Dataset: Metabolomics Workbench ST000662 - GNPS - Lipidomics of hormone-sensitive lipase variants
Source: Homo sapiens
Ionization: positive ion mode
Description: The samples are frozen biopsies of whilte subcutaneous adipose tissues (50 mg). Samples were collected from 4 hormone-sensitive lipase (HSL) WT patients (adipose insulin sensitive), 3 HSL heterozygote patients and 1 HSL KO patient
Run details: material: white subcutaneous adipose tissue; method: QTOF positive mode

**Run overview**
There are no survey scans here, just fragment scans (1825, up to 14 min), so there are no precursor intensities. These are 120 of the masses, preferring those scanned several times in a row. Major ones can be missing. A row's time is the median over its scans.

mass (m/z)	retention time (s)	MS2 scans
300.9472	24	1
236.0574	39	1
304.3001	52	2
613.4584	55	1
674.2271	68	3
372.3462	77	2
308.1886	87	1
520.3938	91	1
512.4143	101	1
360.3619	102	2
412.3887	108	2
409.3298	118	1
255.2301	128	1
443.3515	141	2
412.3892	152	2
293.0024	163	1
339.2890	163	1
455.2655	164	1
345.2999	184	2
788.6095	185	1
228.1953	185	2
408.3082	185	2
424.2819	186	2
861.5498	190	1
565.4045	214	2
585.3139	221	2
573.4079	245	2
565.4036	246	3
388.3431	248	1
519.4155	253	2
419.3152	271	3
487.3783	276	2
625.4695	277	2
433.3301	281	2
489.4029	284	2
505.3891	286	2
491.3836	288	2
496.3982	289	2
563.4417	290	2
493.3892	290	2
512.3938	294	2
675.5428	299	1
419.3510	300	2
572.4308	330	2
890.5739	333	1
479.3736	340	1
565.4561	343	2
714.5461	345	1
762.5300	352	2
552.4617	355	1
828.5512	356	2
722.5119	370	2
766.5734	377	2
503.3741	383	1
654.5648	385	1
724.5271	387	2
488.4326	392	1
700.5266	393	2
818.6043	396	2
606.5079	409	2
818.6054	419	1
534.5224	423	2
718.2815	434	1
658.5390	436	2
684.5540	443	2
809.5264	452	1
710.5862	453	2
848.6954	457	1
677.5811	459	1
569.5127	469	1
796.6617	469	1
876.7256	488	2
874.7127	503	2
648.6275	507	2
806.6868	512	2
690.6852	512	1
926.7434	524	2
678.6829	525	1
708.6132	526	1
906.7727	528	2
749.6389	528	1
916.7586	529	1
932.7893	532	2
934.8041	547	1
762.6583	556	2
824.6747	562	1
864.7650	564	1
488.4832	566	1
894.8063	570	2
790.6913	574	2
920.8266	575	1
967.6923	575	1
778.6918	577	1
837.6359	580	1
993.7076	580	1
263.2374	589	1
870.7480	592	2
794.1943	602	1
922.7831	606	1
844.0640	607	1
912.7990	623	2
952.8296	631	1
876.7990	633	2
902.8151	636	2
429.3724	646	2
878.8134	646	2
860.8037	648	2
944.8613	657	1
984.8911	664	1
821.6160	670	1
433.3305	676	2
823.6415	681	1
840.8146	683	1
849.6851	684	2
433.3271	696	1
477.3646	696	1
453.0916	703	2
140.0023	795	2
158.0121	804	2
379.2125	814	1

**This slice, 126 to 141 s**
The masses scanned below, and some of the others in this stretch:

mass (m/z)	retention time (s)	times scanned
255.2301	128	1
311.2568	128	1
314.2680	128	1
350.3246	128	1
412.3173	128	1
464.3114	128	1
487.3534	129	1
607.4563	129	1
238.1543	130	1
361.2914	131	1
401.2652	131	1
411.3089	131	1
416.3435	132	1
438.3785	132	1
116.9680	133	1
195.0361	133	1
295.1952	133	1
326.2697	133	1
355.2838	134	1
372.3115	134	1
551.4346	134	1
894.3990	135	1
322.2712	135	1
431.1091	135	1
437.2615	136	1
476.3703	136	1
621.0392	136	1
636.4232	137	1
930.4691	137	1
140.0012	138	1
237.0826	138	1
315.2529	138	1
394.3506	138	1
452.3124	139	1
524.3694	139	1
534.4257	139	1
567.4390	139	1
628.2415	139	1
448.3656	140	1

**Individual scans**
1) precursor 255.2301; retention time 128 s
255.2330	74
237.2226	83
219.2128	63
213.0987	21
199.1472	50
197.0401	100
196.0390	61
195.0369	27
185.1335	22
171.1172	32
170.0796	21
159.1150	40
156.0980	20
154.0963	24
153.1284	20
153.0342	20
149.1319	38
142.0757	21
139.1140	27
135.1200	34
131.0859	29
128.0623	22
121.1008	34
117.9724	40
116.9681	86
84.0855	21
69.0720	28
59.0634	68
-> Formula: undetermined. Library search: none.

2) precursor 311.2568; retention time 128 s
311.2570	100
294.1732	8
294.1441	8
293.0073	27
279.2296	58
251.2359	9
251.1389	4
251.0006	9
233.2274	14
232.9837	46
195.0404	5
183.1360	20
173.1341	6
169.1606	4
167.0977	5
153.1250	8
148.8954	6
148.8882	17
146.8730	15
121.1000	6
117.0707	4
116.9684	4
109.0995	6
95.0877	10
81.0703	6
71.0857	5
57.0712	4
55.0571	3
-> Ion formula probably C19H35O3+.

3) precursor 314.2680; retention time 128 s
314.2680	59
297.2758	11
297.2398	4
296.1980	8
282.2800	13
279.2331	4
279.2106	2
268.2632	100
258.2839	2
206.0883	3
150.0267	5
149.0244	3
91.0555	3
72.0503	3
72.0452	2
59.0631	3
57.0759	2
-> Likely formula C18H35NO3 ([M+H]+, ion C18H36NO3+).
Peak formulas, by exact mass: 314.2680 = C18H36NO3+ (precursor); 279.2331 = C18H31O2+ loss of H2O + NH3; 268.2632 = C17H34NO+ loss of CH2O2

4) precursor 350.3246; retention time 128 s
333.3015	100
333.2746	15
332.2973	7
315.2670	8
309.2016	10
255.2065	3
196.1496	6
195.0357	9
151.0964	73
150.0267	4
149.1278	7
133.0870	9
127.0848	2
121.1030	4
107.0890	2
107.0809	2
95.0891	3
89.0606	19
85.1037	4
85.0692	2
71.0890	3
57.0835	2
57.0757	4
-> Ion formula probably C19H44NO4+.
Possible structures for C19H40O4 [M+NH4]+ (probability): 2-[2-(2-tridecoxyethoxy)ethoxy]ethanol, CCCCCCCCCCCCCOCCOCCOCCO (17%); 2-[2-[2-(11-methyldodecoxy)ethoxy]ethoxy]ethanol, CC(C)CCCCCCCCCCOCCOCCOCCO (5%); other (78%)
Peak formulas, by exact mass: 333.3015 = C19H41O4+ loss of NH3; 151.0964 = C6H15O4+

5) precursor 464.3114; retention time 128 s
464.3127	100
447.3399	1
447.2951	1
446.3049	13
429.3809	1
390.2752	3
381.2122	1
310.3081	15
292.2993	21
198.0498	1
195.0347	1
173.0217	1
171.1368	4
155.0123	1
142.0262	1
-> [M+H]+ of LPE O-18:2, C23H46NO6P.
Peak formulas, by exact mass: 464.3127 = C23H47NO6P+ (precursor); 446.3049 = C23H45NO5P+ loss of H2O; 390.2752 = C20H41NO4P+ loss of C3H6O2; 292.2993 = C20H38N+; 142.0262 = C2H9NO4P+

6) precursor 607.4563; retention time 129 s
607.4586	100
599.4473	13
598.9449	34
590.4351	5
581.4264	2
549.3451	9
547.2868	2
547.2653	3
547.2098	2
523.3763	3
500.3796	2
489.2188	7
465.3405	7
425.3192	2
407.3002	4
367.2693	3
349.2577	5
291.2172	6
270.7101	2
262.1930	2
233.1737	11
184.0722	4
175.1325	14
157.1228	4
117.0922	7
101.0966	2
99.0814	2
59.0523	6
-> By mass alone: 117.0922 C6H13O2+, 101.0966 C6H13O+, 99.0814 C6H11O+. Formula: undetermined. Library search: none.

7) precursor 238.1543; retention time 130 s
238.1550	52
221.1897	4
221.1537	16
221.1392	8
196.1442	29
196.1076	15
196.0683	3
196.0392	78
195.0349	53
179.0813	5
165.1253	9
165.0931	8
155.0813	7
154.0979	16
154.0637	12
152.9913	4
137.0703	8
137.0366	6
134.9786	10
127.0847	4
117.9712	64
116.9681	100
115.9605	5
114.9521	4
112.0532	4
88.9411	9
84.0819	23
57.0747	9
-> Losses from the precursor: C2H2O to 196.1442, C3H6 to 196.1076. By mass alone: 84.0819 C5H10N+. Formula: undetermined. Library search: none.

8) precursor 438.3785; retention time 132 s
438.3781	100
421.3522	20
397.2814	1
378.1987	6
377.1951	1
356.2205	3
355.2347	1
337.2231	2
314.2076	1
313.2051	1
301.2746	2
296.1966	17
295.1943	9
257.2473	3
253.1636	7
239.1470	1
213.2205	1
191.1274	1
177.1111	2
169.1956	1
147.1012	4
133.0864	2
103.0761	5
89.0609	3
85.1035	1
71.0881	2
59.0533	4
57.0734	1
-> Composition C23H52NO6+; not identified further. This scan alone may not settle the call.

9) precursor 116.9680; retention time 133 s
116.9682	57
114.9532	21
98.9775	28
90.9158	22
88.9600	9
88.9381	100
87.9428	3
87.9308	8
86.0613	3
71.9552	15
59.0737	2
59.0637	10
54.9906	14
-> Likely inorganic or metal-containing ion.

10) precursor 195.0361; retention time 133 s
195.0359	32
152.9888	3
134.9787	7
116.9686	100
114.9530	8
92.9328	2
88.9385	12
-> Likely inorganic or metal-containing ion.

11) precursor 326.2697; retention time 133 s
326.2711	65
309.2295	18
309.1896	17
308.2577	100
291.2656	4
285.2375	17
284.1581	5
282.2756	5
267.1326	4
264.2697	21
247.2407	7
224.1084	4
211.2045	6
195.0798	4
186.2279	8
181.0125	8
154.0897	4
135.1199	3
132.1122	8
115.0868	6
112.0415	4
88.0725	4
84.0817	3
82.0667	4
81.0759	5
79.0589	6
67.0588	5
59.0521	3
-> Ion formula probably C19H36NO3+.
Peak formulas, by exact mass: 326.2711 = C19H36NO3+ (precursor); 308.2577 = C19H34NO2+ loss of H2O; 264.2697 = C18H34N+ loss of CH2O3

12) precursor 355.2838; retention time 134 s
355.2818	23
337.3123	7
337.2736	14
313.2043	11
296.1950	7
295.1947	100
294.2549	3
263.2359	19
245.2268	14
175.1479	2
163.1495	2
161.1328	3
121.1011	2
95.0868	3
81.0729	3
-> Composition C21H39O4+; not identified further. This scan alone may not settle the call. Some main peaks are unassigned, so the spectrum may be mixed.

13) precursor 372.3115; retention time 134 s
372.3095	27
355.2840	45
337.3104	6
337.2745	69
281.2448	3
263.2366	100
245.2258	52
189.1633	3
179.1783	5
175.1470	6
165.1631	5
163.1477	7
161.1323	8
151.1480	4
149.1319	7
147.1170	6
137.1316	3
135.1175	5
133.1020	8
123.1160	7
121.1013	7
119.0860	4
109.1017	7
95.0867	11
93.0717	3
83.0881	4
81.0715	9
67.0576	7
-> [M+NH4]+ of MG 18:2, C21H38O4.
Peak formulas, by exact mass: 372.3095 = C21H42NO4+ (precursor); 355.2840 = C21H39O4+ loss of NH3; 337.2745 = C21H37O3+ loss of H2O + NH3; 263.2366 = C18H31O+; 245.2258 = C18H29+; 165.1631 = C12H21+; 163.1477 = C12H19+; 161.1323 = C12H17+; 151.1480 = C11H19+; 149.1319 = C11H17+; 147.1170 = C11H15+; 135.1175 = C10H15+; 133.1020 = C10H13+; 123.1160 = C9H15+; 121.1013 = C9H13+; 119.0860 = C9H11+; 109.1017 = C8H13+; 95.0867 = C7H11+

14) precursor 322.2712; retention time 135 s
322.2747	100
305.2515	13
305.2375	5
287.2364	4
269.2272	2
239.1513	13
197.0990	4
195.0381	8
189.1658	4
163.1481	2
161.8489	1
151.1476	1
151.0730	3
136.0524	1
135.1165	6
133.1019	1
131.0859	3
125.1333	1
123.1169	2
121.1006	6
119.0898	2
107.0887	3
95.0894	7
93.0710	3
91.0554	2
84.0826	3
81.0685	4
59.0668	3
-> Losses from the precursor: H2O + NH3 to 287.2364. By mass alone: 125.1333 C9H17+, 93.0710 C7H9+, 91.0554 C7H7+. Formula: undetermined. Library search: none.

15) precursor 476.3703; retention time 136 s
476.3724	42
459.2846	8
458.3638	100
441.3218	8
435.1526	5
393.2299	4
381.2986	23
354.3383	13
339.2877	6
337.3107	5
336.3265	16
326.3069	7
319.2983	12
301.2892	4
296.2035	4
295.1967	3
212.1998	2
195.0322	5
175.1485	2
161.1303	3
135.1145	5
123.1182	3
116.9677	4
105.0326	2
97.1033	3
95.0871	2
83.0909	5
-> Ion formula probably C29H50NO4+.
Peak formulas, by exact mass: 476.3724 = C29H50NO4+ (precursor); 458.3638 = C29H48NO3+ loss of H2O; 381.2986 = C23H41O4+ loss of C6H9N; 354.3383 = C22H44NO2+; 339.2877 = C21H39O3+; 337.3107 = C22H41O2+; 336.3265 = C22H42NO+; 326.3069 = C20H40NO2+; 319.2983 = C22H39O+

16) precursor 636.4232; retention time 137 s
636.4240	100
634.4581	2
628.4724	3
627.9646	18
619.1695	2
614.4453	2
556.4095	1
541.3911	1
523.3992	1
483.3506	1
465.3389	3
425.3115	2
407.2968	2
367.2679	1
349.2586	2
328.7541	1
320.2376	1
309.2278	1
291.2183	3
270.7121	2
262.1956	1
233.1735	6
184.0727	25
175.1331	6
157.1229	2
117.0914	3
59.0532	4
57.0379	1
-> Ion formula probably C32H63NO9P+. Likely class: Glycerophospholipids.
Peak formulas, by exact mass: 636.4240 = C32H63NO9P+ (precursor); 523.3992 = C31H55O6+; 349.2586 = C18H37O6+; 309.2278 = C15H33O6+; 291.2183 = C15H31O5+; 184.0727 = C5H15NO4P+; 175.1331 = C9H19O3+; 157.1229 = C9H17O2+; 117.0914 = C6H13O2+

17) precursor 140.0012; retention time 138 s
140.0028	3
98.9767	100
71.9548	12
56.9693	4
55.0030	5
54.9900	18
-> Likely inorganic or metal-containing ion.

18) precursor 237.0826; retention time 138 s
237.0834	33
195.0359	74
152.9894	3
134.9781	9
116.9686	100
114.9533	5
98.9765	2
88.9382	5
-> Likely inorganic or metal-containing ion.

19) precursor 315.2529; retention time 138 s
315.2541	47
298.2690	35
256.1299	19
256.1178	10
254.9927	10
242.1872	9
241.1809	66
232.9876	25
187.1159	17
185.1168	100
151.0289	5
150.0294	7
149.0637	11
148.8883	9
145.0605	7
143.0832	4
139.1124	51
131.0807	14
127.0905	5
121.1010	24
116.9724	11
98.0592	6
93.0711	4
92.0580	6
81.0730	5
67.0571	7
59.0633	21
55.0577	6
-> [M+H]+ of C18H34O4; probably Dibutyl sebacate, CCCCOC(=O)CCCCCCCCC(=O)OCCCC or a near isomer. Likely class: Fatty Acyls.
Possible structures for C18H34O4 [M+H]+ (probability): Dibutyl sebacate, CCCCOC(=O)CCCCCCCCC(=O)OCCCC (38%); dibutyl 2-ethyloctanedioate, CCCCOC(=O)CCCCCC(CC)C(=O)OCCCC (4%); 10-octoxy-10-oxodecanoic acid, CCCCCCCCOC(=O)CCCCCCCCC(=O)O (3%); other (55%)
Peak formulas, by exact mass: 315.2541 = C18H35O4+ (precursor); 241.1809 = C14H25O3+ loss of C4H10O; 185.1168 = C10H17O3+; 139.1124 = C9H15O+; 121.1010 = C9H13+

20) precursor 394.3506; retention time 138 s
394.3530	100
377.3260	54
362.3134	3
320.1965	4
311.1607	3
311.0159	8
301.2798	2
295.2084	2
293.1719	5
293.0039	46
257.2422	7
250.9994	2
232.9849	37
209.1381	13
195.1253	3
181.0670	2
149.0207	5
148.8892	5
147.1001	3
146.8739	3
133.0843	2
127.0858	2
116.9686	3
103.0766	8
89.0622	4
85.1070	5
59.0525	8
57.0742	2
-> [M+NH4]+ of C21H44O5; a weak lead is 1-[2-[2-[2-(2-methoxyethoxy)ethoxy]ethoxy]ethoxy]dodecane, CCCCCCCCCCCCOCCOCCOCCOCCOC or something close to it.

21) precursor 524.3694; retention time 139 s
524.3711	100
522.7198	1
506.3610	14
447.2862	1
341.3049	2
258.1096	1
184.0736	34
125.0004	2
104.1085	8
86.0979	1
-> LPC 18:0, C26H54NO7P, [M+H]+; lysophosphatidylcholine by its class-specific fragments.
Peak formulas, by exact mass: 524.3711 = C26H55NO7P+ (precursor); 506.3610 = C26H53NO6P+ loss of H2O; 341.3049 = C21H41O3+; 184.0736 = C5H15NO4P+; 125.0004 = C2H6O4P+

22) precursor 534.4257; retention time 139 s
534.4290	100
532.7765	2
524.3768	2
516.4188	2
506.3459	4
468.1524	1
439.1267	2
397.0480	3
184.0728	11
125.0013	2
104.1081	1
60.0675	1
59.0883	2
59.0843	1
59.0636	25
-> Ion formula probably C29H61NO5P+.

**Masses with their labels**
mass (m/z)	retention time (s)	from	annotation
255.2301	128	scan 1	no label
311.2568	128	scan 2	tentatively C19H35O3+
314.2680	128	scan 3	probably C18H35NO3 [M+H]+
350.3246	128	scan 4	tentatively C19H44NO4+
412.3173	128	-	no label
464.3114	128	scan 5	LPE O-18:2, C23H46NO6P [M+H]+
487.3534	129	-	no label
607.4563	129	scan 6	no label
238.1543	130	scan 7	no label
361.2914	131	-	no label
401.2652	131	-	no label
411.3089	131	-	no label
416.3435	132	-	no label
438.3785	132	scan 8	probably C23H52NO6+
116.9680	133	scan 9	probably an inorganic or metal-containing ion
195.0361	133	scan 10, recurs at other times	probably an inorganic or metal-containing ion (perhaps background, or a peak's tail)
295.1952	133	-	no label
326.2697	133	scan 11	tentatively C19H36NO3+
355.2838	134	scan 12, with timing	probably [M+H]+ of the molecule that gives 372.3115 (MG 18:2)
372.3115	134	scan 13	MG 18:2, C21H38O4 [M+NH4]+
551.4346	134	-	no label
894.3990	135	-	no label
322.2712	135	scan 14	no label
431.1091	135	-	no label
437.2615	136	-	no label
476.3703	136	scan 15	tentatively C29H50NO4+
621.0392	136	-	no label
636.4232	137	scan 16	tentatively C32H63NO9P+
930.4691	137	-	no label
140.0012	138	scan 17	probably an inorganic or metal-containing ion
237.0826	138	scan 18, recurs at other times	probably an inorganic or metal-containing ion (perhaps background, or a peak's tail)
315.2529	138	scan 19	likely Dibutyl sebacate or an isomer, C18H34O4 [M+H]+, usually a lab contaminant
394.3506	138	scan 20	tentatively 1-[2-[2-[2-(2-methoxyethoxy)ethoxy]ethoxy]ethoxy]dodecane or an isomer, C21H44O5 [M+NH4]+, usually a lab contaminant
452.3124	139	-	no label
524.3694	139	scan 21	LPC 18:0, C26H54NO7P [M+H]+
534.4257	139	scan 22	tentatively C29H61NO5P+
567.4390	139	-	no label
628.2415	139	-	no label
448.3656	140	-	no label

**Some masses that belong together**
- At 134 s, 2 masses probably come from one molecule, MG 18:2 (C21H38O4): 372.3115 [M+NH4]+ and 355.2838 [M+H]+.